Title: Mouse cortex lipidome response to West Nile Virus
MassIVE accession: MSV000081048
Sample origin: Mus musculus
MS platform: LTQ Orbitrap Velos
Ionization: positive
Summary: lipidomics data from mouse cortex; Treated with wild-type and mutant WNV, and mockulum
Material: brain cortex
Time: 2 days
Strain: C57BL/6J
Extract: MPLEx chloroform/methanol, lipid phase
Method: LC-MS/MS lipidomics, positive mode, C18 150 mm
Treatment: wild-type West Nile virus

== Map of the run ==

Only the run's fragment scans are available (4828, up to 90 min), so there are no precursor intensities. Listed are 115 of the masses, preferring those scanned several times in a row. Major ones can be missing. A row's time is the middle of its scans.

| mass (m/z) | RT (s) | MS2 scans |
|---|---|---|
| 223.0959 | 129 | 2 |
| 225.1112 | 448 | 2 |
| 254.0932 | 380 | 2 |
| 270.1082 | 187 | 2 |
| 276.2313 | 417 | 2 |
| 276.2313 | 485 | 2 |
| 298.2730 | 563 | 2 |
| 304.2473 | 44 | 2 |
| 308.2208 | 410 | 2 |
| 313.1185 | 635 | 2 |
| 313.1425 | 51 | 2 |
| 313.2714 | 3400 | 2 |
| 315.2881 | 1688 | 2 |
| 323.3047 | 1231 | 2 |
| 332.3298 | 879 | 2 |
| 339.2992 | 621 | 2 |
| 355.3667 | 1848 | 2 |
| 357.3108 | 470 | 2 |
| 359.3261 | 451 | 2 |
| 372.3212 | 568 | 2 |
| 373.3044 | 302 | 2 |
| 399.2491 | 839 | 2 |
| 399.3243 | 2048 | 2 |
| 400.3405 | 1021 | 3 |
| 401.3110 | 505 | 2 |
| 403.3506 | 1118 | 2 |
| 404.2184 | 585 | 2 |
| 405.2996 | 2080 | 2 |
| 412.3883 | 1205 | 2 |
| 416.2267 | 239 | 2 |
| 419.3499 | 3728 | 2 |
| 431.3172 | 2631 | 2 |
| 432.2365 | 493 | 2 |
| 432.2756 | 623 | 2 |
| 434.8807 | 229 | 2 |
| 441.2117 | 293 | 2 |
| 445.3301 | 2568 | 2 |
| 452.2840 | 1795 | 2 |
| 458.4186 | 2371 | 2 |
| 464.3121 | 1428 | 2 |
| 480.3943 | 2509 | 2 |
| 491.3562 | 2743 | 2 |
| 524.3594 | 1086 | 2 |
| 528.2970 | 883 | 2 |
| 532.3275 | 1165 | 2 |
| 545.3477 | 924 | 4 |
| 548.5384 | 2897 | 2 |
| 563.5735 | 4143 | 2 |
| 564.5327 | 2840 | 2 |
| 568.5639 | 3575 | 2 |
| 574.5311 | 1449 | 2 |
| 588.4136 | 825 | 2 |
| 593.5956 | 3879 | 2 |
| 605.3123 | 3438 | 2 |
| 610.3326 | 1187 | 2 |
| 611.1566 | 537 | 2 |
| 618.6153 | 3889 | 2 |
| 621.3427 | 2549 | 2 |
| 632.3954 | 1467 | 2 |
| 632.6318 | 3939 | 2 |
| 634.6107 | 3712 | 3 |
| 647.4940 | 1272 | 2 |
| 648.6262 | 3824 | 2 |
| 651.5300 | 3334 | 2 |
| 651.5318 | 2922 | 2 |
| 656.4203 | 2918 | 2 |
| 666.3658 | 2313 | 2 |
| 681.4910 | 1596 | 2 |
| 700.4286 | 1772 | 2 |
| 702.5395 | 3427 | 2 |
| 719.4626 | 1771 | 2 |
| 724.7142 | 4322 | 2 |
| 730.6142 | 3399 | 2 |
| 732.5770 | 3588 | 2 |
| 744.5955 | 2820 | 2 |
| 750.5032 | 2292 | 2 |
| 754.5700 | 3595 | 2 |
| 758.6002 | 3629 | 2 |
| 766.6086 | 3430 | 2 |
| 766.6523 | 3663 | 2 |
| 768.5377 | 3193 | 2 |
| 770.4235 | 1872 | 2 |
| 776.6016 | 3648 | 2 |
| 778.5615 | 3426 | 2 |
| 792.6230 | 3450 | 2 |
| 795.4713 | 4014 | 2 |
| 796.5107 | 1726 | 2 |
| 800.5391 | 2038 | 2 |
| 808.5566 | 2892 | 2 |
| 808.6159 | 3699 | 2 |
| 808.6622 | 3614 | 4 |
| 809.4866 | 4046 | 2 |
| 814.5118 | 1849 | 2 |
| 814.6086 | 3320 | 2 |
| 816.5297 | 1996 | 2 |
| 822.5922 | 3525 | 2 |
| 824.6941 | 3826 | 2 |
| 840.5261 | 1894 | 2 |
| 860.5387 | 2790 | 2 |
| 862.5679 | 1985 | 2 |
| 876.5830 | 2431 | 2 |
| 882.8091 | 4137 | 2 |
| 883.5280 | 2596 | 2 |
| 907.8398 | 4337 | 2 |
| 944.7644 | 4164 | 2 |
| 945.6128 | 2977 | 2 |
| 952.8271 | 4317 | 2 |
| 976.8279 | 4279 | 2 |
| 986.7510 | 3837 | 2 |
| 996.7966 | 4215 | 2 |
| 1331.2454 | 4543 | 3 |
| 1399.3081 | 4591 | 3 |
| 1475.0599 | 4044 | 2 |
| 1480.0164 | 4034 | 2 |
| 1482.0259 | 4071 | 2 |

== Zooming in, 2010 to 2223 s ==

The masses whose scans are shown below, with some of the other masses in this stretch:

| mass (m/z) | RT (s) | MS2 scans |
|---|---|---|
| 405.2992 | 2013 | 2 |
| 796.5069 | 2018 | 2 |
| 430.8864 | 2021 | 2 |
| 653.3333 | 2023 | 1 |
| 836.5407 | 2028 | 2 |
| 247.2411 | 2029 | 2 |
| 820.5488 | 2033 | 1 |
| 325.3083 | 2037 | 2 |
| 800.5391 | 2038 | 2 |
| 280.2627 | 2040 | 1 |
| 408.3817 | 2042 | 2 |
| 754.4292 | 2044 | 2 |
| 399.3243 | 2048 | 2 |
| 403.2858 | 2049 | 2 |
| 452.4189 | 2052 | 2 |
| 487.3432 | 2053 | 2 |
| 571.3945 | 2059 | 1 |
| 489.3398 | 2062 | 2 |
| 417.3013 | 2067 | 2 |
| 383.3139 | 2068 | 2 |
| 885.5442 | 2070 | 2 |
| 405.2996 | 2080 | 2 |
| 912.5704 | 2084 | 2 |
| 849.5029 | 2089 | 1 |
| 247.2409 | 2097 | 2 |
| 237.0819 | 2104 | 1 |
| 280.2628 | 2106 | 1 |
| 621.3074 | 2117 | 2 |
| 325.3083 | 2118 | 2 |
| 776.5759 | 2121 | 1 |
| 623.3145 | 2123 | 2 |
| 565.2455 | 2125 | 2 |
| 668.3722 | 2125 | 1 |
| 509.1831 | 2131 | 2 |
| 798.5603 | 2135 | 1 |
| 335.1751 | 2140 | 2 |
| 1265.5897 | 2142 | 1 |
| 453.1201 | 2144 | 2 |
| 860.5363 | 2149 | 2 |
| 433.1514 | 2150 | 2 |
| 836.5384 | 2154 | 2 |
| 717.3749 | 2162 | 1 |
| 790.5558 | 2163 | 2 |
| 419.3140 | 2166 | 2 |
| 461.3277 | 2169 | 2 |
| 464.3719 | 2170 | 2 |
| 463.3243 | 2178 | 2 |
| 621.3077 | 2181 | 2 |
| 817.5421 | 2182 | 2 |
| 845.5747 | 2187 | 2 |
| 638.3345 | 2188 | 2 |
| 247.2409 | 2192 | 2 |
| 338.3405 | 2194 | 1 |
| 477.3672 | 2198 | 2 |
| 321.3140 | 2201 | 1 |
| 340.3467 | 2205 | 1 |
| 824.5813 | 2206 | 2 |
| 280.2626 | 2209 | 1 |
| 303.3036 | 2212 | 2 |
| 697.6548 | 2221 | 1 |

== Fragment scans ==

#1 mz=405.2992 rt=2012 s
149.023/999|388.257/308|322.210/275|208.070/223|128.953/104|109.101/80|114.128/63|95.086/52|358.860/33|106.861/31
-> Best ion formula, uncertain: C25H41O4+.
Peak assignments: 95.086: C7H11+; 109.101: C8H13+; 149.023: C8H5O3+

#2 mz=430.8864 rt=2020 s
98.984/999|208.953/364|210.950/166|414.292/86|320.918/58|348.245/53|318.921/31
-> Reads as inorganic or metal-containing ion. This scan alone may not settle the call.

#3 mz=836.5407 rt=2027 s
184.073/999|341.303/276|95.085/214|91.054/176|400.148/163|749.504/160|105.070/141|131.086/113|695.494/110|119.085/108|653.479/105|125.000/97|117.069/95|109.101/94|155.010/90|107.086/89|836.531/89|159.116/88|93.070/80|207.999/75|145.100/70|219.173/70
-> Probably PS 40:6, C46H78NO10P, as [M+H]+.
Peak assignments: 91.054: C7H7+; 93.070: C7H9+; 95.085: C7H11+; 105.070: C8H9+; 107.086: C8H11+; 109.101: C8H13+; 117.069: C9H9+; 119.085: C9H11+; 125.000: C2H6O4P+; 131.086: C10H11+; 145.100: C11H13+; 155.010: C3H8O5P+; 159.116: C12H15+; 184.073: C5H15NO4P+; 341.303: C21H41O3+

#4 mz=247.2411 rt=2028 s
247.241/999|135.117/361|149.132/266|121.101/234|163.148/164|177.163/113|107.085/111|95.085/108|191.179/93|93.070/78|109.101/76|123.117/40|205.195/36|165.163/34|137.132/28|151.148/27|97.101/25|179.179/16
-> The ion is C18H31+. Possibly formed in the source.
Peak assignments: 93.070: C7H9+; 95.085: C7H11+; 97.101: C7H13+; 107.085: C8H11+; 109.101: C8H13+; 121.101: C9H13+; 123.117: C9H15+; 135.117: C10H15+; 137.132: C10H17+; 149.132: C11H17+ (loss of C7H14); 151.148: C11H19+ (loss of C7H12); 163.148: C12H19+ (loss of C6H12); 165.163: C12H21+ (loss of C6H10); 177.163: C13H21+ (loss of C5H10); 179.179: C13H23+ (loss of C5H8); 191.179: C14H23+ (loss of C4H8); 205.195: C15H25+ (loss of C3H6); 247.241: C18H31+ precursor

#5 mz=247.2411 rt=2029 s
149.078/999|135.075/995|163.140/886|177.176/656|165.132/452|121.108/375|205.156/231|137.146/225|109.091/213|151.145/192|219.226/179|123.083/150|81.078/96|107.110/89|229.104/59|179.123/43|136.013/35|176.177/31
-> The ion is C18H31+. This scan alone may not settle the call. Much of the strong signal is not assigned to this ion.

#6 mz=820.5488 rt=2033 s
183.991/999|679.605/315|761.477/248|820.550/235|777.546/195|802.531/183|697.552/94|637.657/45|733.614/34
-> Precursor loses HNCO to 777.546, C3H9N to 761.477.

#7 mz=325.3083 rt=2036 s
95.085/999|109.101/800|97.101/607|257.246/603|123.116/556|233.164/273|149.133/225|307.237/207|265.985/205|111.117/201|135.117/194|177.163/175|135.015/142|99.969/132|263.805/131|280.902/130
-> Best ion formula, uncertain: C21H41O2+.
Peak assignments: 95.085: C7H11+; 97.101: C7H13+; 109.101: C8H13+; 111.117: C8H15+; 123.116: C9H15+; 135.117: C10H15+; 149.133: C11H17+; 177.163: C13H21+; 257.246: C16H33O2+ (loss of C5H8)

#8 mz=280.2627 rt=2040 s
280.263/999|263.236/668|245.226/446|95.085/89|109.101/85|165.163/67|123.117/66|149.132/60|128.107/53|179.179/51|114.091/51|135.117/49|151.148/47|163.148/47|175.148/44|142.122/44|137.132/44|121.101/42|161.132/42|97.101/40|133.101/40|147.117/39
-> The ion is C18H34NO+.
Peak assignments: 95.085: C7H11+; 97.101: C7H13+; 109.101: C8H13+; 114.091: C6H12NO+; 121.101: C9H13+; 123.117: C9H15+; 128.107: C7H14NO+; 133.101: C10H13+; 135.117: C10H15+; 137.132: C10H17+; 142.122: C8H16NO+; 147.117: C11H15+; 149.132: C11H17+; 151.148: C11H19+; 163.148: C12H19+; 165.163: C12H21+; 179.179: C13H23+; 245.226: C18H29+ (loss of H2O + NH3); 263.236: C18H31O+ (loss of NH3); 280.263: C18H34NO+ precursor

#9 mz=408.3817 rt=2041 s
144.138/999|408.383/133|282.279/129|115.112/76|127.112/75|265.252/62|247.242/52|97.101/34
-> The ion is C26H50NO2+.
Peak assignments: 115.112: C7H15O+; 127.112: C8H15O+; 144.138: C8H18NO+; 247.242: C18H31+; 265.252: C18H33O+; 282.279: C18H36NO+; 408.383: C26H50NO2+ precursor

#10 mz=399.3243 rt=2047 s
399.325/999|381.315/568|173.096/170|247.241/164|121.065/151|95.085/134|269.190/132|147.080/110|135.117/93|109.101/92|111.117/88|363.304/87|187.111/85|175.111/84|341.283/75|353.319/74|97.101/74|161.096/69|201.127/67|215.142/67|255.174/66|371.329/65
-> Best ion formula, uncertain: C27H43O2+. Likely class: Steroids and steroid derivatives.
Peak assignments: 95.085: C7H11+; 97.101: C7H13+; 109.101: C8H13+; 111.117: C8H15+; 121.065: C8H9O+; 135.117: C10H15+; 147.080: C10H11O+; 161.096: C11H13O+; 173.096: C12H13O+; 175.111: C12H15O+; 187.111: C13H15O+; 201.127: C14H17O+; 215.142: C15H19O+; 247.241: C18H31+; 255.174: C18H23O+; 269.190: C19H25O+; 341.283: C24H37O+ (loss of C3H6O); 353.319: C26H41+ (loss of CH2O2); 363.304: C27H39+ (loss of 2 H2O); 371.329: C26H43O+ (loss of CO); 381.315: C27H41O+ (loss of H2O); 399.325: C27H43O2+ precursor

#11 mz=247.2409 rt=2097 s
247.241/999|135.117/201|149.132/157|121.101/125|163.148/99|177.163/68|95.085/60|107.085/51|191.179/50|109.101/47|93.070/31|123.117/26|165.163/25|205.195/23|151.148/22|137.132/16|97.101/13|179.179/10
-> The ion is C18H31+.
Peak assignments: 93.070: C7H9+; 95.085: C7H11+; 97.101: C7H13+; 107.085: C8H11+; 109.101: C8H13+; 121.101: C9H13+; 123.117: C9H15+; 135.117: C10H15+; 137.132: C10H17+; 149.132: C11H17+ (loss of C7H14); 151.148: C11H19+ (loss of C7H12); 163.148: C12H19+ (loss of C6H12); 165.163: C12H21+ (loss of C6H10); 177.163: C13H21+ (loss of C5H10); 179.179: C13H23+ (loss of C5H8); 191.179: C14H23+ (loss of C4H8); 205.195: C15H25+ (loss of C3H6); 247.241: C18H31+ precursor

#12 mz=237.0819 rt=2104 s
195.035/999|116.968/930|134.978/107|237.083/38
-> Reads as inorganic or metal-containing ion.

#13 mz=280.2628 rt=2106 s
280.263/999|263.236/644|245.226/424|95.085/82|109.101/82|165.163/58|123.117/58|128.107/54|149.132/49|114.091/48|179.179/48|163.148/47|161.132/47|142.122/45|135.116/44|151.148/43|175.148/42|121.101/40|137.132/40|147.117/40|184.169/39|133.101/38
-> The ion is C18H34NO+. Likely class: Fatty Acyls.
Peak assignments: 95.085: C7H11+; 109.101: C8H13+; 114.091: C6H12NO+; 121.101: C9H13+; 123.117: C9H15+; 128.107: C7H14NO+; 133.101: C10H13+; 135.116: C10H15+; 137.132: C10H17+; 142.122: C8H16NO+; 147.117: C11H15+; 149.132: C11H17+; 151.148: C11H19+; 163.148: C12H19+; 165.163: C12H21+; 179.179: C13H23+; 184.169: C11H22NO+ (loss of C7H12); 245.226: C18H29+ (loss of H2O + NH3); 263.236: C18H31O+ (loss of NH3); 280.263: C18H34NO+ precursor

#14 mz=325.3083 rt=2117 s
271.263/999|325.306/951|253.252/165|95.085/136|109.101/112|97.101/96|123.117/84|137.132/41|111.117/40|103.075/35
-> The ion is C21H41O2+.
Ranked candidates: 0.18 cyclobutyl heptadecanoate, CCCCCCCCCCCCCCCCC(=O)OC1CCC1 as [M+H]+; 0.03 CCCCCCCCCCCCCCCCC(=O)OC(C)C(C)O as [M+H-H2O]+; 0.79 not listed
Peak assignments: 95.085: C7H11+; 97.101: C7H13+; 109.101: C8H13+; 111.117: C8H15+; 123.117: C9H15+; 137.132: C10H17+; 253.252: C17H33O+ (loss of C4H8O); 271.263: C17H35O2+ (loss of C4H6); 325.306: C21H41O2+ precursor

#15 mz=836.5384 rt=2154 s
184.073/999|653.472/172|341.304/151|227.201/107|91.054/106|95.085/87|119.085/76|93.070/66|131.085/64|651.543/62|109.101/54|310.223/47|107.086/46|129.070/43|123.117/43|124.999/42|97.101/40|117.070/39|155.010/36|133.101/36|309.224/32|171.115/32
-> Likely formula C46H78NO10P ([M+H]+, ion C46H79NO10P+). Likely class: Glycerophospholipids.
Peak assignments: 91.054: C7H7+; 93.070: C7H9+; 95.085: C7H11+; 97.101: C7H13+; 107.086: C8H11+; 109.101: C8H13+; 119.085: C9H11+; 123.117: C9H15+; 124.999: C2H6O4P+; 129.070: C10H9+; 131.085: C10H11+; 184.073: C5H15NO4P+; 227.201: C14H27O2+; 310.223: C14H32NO6+; 341.304: C21H41O3+; 653.472: C34H70O9P+

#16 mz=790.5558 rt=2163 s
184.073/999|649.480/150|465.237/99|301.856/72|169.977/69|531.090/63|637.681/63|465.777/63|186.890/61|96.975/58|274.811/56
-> The ion is C42H81NO10P+. Likely class: Glycerophospholipids.
Peak assignments: 184.073: C5H15NO4P+; 649.480: C35H70O8P+

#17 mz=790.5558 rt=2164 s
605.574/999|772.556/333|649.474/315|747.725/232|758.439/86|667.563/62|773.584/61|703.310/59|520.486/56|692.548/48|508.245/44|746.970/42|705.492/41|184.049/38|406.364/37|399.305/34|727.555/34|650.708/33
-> Best ion formula, uncertain: C42H81NO10P+.
Peak assignments: 520.486: C30H67NO3P+; 692.548: C41H74NO7+

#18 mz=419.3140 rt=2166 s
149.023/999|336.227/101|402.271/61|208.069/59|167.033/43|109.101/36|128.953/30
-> Likely formula C26H42O4 ([M+H]+, ion C26H43O4+). Likely class: Benzene and substituted derivatives.
Peak assignments: 149.023: C8H5O3+; 167.033: C8H7O4+

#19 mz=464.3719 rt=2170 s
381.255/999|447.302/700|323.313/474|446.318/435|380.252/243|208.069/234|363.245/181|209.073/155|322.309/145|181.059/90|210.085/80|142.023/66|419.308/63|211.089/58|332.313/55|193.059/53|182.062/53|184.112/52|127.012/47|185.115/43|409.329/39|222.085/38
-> The ion is C28H50NO4+. This scan alone may not settle the call. Much of the strong signal is not assigned to this ion.

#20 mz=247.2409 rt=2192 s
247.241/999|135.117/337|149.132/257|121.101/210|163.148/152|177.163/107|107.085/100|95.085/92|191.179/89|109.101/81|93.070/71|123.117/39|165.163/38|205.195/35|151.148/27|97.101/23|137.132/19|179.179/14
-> The ion is C18H31+.
Peak assignments: 93.070: C7H9+; 95.085: C7H11+; 97.101: C7H13+; 107.085: C8H11+; 109.101: C8H13+; 121.101: C9H13+; 123.117: C9H15+; 135.117: C10H15+; 137.132: C10H17+; 149.132: C11H17+ (loss of C7H14); 151.148: C11H19+ (loss of C7H12); 163.148: C12H19+ (loss of C6H12); 165.163: C12H21+ (loss of C6H10); 177.163: C13H21+ (loss of C5H10); 179.179: C13H23+ (loss of C5H8); 191.179: C14H23+ (loss of C4H8); 205.195: C15H25+ (loss of C3H6); 247.241: C18H31+ precursor

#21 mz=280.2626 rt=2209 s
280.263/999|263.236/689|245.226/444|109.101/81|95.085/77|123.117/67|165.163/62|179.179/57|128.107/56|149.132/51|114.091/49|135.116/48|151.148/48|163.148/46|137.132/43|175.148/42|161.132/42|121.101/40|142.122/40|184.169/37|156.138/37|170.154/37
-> The ion is C18H34NO+. Likely class: Fatty Acyls.
Peak assignments: 95.085: C7H11+; 109.101: C8H13+; 114.091: C6H12NO+; 121.101: C9H13+; 123.117: C9H15+; 128.107: C7H14NO+; 135.116: C10H15+; 137.132: C10H17+; 142.122: C8H16NO+; 149.132: C11H17+; 151.148: C11H19+; 156.138: C9H18NO+; 163.148: C12H19+; 165.163: C12H21+; 170.154: C10H20NO+; 179.179: C13H23+; 184.169: C11H22NO+ (loss of C7H12); 245.226: C18H29+ (loss of H2O + NH3); 263.236: C18H31O+ (loss of NH3); 280.263: C18H34NO+ precursor

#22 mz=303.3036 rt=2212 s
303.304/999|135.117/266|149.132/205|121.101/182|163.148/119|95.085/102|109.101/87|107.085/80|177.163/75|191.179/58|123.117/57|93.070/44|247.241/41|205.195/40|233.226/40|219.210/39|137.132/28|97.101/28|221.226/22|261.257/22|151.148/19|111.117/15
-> The ion is C22H39+.
Ranked candidates for C22H38 [M+H]+: 0.11 CCC=CCC=CCC=CCC=CCCCCCCCCC (in silico); 0.89 not listed
Peak assignments: 93.070: C7H9+; 95.085: C7H11+; 97.101: C7H13+; 107.085: C8H11+; 109.101: C8H13+; 111.117: C8H15+; 121.101: C9H13+; 123.117: C9H15+; 135.117: C10H15+; 137.132: C10H17+; 149.132: C11H17+; 151.148: C11H19+; 163.148: C12H19+; 177.163: C13H21+; 191.179: C14H23+; 205.195: C15H25+ (loss of C7H14); 219.210: C16H27+ (loss of C6H12); 221.226: C16H29+ (loss of C6H10); 233.226: C17H29+ (loss of C5H10); 247.241: C18H31+ (loss of C4H8); 261.257: C19H33+ (loss of C3H6); 303.304: C22H39+ precursor

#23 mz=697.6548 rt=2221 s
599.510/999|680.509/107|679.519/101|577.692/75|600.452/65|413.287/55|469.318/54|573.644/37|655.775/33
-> Best ion formula, uncertain: C44H86N2NaO2+. This ion alone may not settle the call. Much of the strong signal is not assigned to this ion.

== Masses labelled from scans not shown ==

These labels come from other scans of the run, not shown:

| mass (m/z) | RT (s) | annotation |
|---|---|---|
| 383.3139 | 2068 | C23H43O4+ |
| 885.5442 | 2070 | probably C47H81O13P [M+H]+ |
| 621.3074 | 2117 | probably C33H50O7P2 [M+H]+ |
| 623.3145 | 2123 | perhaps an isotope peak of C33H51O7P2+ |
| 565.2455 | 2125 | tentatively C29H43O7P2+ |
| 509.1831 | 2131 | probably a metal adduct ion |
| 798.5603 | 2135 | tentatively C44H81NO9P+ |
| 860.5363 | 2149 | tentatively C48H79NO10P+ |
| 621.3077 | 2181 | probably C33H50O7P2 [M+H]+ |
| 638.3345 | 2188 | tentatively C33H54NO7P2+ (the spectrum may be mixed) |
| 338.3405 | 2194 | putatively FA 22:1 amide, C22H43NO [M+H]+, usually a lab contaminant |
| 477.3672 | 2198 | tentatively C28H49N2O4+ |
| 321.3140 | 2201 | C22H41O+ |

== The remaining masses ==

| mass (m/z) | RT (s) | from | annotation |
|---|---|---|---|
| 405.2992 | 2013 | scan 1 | tentatively C25H41O4+ |
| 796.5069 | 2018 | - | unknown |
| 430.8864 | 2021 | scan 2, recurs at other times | probably an inorganic or metal-containing ion (perhaps background, or a peak's tail) |
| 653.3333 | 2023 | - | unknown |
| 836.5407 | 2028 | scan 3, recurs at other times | likely PS 40:6, C46H78NO10P [M+H]+ (perhaps background, or a peak's tail) |
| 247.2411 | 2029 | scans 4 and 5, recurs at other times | C18H31+ (perhaps background, or a peak's tail) |
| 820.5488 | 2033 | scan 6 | unknown |
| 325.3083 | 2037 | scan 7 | tentatively C21H41O2+ |
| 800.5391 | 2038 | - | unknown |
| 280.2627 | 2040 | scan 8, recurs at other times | C18H34NO+ (perhaps background, or a peak's tail) |
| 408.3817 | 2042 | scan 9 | C26H50NO2+ |
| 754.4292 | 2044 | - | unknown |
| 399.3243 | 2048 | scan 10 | tentatively C27H43O2+ |
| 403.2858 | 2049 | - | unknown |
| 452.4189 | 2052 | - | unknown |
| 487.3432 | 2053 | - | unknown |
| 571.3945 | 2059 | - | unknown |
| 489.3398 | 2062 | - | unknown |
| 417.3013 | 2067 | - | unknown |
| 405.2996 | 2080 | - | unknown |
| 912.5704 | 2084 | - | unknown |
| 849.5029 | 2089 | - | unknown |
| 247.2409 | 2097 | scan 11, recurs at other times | C18H31+ (perhaps background, or a peak's tail) |
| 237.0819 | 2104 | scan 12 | probably an inorganic or metal-containing ion |
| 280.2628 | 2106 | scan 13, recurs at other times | C18H34NO+ (perhaps background, or a peak's tail) |
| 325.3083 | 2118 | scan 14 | C21H41O2+ |
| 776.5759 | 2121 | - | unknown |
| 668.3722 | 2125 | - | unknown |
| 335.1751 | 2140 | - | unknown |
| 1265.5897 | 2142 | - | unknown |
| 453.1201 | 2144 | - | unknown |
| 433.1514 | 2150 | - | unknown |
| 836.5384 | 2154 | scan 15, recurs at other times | probably C46H78NO10P [M+H]+ (perhaps background, or a peak's tail) |
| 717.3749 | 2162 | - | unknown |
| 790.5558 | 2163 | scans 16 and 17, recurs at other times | C42H81NO10P+ (perhaps background, or a peak's tail) |
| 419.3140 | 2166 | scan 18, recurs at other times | probably C26H42O4 [M+H]+ (perhaps background, or a peak's tail) |
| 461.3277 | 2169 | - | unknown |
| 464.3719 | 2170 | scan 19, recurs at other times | probably C28H50NO4+ (the spectrum may be mixed) (perhaps background, or a peak's tail) |
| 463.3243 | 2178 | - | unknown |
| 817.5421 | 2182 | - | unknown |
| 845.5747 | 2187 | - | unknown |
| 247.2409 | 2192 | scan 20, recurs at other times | C18H31+ (perhaps background, or a peak's tail) |
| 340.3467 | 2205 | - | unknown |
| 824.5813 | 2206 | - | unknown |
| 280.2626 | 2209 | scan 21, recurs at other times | C18H34NO+ (perhaps background, or a peak's tail) |
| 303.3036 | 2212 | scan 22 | C22H39+ |
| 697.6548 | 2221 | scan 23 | tentatively C44H86N2NaO2+ (the spectrum may be mixed) |